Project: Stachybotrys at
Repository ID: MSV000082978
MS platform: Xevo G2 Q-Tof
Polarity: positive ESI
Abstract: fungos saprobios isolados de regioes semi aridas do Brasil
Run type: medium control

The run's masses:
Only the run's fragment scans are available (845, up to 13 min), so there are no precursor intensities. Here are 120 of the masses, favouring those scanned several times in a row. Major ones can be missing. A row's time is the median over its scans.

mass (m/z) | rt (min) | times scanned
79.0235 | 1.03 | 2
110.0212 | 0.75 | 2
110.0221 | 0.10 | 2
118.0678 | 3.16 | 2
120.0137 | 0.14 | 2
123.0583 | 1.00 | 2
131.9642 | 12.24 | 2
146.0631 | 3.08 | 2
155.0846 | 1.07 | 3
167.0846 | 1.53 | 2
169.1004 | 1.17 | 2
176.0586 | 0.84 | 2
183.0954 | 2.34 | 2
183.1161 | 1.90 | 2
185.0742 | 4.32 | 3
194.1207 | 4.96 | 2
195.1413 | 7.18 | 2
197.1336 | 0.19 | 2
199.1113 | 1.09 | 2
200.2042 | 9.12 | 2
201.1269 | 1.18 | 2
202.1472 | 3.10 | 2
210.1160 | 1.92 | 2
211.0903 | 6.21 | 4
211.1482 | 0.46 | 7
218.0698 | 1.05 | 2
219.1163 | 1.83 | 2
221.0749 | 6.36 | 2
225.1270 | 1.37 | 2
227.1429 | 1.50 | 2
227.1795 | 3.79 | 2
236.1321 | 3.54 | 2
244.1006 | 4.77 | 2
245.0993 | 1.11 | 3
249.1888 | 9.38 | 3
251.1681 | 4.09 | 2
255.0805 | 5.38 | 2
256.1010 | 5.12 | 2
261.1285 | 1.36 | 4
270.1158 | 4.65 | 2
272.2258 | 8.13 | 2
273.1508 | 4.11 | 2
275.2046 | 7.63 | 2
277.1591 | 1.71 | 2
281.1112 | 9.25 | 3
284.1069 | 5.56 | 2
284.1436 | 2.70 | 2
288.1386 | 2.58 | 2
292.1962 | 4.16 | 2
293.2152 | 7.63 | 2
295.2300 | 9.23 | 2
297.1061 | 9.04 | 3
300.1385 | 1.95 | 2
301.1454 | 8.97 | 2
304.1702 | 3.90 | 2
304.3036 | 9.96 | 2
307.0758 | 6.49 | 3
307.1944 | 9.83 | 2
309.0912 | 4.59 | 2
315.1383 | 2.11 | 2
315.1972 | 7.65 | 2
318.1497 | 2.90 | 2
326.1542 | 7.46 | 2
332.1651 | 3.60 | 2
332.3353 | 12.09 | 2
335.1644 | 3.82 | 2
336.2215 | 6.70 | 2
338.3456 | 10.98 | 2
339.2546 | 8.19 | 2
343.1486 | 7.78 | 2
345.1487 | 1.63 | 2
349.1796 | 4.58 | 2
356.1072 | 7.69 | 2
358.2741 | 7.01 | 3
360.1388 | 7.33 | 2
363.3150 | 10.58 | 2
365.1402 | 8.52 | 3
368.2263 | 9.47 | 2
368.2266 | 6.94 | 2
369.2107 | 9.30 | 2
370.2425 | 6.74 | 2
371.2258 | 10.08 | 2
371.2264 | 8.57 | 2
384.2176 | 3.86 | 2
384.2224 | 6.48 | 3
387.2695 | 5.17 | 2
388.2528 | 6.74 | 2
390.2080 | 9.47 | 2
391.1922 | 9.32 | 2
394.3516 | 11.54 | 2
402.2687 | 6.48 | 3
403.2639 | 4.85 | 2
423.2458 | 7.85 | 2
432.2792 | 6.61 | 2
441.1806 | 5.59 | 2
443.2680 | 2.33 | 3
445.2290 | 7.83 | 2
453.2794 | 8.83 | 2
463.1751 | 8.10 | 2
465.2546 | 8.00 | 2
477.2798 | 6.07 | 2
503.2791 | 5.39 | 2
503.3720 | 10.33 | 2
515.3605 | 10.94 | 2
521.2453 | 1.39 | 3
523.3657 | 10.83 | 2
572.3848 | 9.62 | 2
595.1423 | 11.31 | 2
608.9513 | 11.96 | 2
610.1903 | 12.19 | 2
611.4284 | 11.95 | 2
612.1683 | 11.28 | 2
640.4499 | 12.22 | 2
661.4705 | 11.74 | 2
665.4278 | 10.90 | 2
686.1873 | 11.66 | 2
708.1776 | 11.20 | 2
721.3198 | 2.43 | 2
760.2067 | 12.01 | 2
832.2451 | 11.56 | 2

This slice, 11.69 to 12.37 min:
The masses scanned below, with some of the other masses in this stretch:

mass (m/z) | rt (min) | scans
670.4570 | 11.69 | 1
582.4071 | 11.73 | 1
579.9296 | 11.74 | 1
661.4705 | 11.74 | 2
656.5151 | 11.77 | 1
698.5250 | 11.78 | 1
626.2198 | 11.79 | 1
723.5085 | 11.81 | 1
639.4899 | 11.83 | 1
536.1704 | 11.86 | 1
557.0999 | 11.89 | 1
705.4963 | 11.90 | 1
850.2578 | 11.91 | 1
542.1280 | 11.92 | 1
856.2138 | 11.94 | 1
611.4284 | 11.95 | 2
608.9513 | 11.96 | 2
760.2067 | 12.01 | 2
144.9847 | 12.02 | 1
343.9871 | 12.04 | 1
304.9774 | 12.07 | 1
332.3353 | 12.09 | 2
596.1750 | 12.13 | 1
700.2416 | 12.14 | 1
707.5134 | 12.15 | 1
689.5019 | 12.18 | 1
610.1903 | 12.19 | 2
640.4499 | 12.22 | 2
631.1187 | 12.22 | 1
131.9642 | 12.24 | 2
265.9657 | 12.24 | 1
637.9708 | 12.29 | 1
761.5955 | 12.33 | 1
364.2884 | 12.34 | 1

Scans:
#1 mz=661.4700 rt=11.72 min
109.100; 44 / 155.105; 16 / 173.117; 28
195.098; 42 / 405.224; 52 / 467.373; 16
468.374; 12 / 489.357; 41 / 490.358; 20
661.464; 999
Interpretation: Tentative composition C37H66NaO8+.
Peak assignments:
- 109.100 C8H13+
- 155.105 C9H15O2+
- 173.117 C9H17O3+
- 195.098 C9H16NaO3+
- 405.224 C21H34NaO6+
- 661.464 C37H66NaO8+ (precursor)

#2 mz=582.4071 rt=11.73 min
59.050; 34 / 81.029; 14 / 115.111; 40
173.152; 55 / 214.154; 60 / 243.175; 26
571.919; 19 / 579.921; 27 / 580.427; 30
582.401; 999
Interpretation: Small ions: 59.050 C3H7O+. No confident formula. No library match.

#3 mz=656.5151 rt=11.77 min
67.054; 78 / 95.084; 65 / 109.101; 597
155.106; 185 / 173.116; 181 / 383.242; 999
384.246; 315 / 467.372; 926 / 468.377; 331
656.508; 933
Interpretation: Tentative composition C37H70NO8+.
Peak assignments:
- 67.054 C5H7+
- 95.084 C7H11+
- 109.101 C8H13+
- 155.106 C9H15O2+
- 173.116 C9H17O3+
- 383.242 C21H35O6+
- 467.372 C28H51O5+ (C9H19NO3 lost)
- 656.508 C37H70NO8+ (precursor)

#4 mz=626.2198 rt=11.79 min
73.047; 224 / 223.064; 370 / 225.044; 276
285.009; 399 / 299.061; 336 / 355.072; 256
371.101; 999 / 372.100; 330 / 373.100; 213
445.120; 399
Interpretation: Likely siloxane background ion. A better scan would help confirm this.

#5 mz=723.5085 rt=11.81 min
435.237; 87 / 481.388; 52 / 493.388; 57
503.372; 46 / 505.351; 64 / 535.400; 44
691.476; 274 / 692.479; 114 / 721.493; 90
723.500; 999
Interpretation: Losses from the precursor: CH4O to 691.476. No confident formula. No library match.

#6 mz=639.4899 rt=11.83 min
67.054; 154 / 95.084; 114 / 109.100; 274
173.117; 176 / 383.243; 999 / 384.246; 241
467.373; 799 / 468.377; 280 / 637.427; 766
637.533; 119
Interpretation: Tentative composition C37H67O8+.
Peak assignments:
- 67.054 C5H7+
- 95.084 C7H11+
- 109.100 C8H13+
- 173.117 C9H17O3+
- 383.243 C21H35O6+
- 467.373 C28H51O5+ (C9H16O3 lost)

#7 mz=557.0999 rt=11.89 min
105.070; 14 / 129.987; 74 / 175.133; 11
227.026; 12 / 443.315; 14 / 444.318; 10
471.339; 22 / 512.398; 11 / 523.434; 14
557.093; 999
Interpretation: Small ions: 105.070 C8H9+. No confident formula. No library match.

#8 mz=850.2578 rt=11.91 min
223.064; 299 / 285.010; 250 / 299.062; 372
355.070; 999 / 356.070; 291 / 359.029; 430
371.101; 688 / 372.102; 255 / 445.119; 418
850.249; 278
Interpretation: Likely siloxane background ion.

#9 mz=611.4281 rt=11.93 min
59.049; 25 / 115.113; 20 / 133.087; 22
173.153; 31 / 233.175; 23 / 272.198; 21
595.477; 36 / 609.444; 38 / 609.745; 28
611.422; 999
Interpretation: Small ions: 115.113 C7H15O+, 59.049 C3H7O+. No confident formula. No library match.

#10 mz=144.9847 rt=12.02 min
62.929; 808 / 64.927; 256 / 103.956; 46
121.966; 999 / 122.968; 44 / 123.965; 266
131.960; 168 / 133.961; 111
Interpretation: Likely inorganic or metal-containing ion.

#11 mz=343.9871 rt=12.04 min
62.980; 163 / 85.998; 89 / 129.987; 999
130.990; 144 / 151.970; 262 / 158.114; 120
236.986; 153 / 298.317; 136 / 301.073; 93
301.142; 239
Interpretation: Likely inorganic or metal-containing ion. A better scan would help confirm this.

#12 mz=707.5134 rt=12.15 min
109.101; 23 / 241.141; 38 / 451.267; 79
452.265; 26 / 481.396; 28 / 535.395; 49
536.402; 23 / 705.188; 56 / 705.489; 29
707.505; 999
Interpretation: Likely formula C39H72O9 ([M+Na]+, ion C39H72NaO9+). Class: Glycerolipids. A better scan would help confirm this.
Peak assignments:
- 109.101 C8H13+
- 451.267 C23H40NaO7+
- 707.505 C39H72NaO9+ (precursor)

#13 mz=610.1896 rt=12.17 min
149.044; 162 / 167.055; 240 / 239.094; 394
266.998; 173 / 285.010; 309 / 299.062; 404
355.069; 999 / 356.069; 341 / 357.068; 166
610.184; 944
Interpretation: Likely siloxane background ion.

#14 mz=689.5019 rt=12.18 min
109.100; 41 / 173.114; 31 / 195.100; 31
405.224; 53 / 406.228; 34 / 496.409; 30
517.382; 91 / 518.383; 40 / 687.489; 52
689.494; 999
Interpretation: Tentative composition C39H70NaO8+.
Peak assignments:
- 109.100 C8H13+
- 195.100 C9H16NaO3+
- 405.224 C21H34NaO6+
- 517.382 C30H54NaO5+ (C9H16O3 lost)
- 689.494 C39H70NaO8+ (precursor)

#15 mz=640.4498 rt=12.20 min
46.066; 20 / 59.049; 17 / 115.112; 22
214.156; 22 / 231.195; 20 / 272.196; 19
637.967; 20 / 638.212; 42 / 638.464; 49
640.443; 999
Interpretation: Small ions: 115.112 C7H15O+, 59.049 C3H7O+, 46.066 C2H8N+. No confident formula. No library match.

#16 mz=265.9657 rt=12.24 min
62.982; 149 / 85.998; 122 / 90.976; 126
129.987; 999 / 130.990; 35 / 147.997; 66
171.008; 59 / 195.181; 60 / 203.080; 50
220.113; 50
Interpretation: Likely inorganic or metal-containing ion.

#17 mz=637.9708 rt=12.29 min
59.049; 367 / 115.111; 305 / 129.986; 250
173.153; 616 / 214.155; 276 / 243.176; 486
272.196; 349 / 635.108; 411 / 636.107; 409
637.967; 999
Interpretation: Small ions: 59.049 C3H7O+. No confident formula. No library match.

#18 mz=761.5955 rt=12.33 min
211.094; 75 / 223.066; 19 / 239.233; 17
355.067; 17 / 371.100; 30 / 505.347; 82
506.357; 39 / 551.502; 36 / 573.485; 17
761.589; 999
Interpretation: Tentative composition C44H82NaO8+.
Peak assignments:
- 211.094 C9H16NaO4+
- 505.347 C28H50NaO6+
- 761.589 C44H82NaO8+ (precursor)

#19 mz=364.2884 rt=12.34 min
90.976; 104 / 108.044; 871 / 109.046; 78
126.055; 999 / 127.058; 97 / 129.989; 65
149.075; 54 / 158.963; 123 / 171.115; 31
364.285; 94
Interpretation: Ranked ion formulas (unconfirmed): C22H38NO3+ 0.80. Top candidate: [M+H]+ of C22H37NO3. Assuming C22H38NO3+: assigned product ions: 126.055 C6H8NO2+, 108.044 C6H6NO+. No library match.

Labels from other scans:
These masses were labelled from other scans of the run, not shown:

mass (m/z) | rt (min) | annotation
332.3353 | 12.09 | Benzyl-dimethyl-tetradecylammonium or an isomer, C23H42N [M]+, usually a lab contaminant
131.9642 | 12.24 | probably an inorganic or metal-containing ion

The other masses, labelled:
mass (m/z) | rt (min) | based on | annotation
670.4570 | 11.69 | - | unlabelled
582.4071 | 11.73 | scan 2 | unlabelled
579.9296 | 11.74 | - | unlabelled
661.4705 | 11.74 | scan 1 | tentatively C37H66NaO8+
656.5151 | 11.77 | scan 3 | tentatively C37H70NO8+
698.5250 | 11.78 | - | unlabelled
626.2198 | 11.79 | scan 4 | probably a siloxane background ion
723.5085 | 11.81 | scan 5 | unlabelled
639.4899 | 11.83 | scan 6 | tentatively C37H67O8+
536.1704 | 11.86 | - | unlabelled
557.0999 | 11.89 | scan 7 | unlabelled
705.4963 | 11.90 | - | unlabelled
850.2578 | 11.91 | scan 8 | probably a siloxane background ion
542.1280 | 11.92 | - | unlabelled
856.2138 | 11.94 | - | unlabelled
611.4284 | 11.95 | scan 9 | unlabelled
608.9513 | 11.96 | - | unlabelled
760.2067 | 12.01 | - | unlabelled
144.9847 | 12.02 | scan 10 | probably an inorganic or metal-containing ion
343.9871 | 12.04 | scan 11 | probably an inorganic or metal-containing ion
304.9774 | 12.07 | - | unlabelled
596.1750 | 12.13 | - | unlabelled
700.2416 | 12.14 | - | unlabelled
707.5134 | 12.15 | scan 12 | probably C39H72O9 [M+Na]+
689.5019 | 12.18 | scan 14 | tentatively C39H70NaO8+
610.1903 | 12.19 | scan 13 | probably a siloxane background ion
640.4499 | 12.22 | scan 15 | unlabelled
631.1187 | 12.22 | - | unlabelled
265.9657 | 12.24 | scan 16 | probably an inorganic or metal-containing ion
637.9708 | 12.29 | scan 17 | unlabelled
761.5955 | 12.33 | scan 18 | tentatively C44H82NaO8+
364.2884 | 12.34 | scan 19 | unlabelled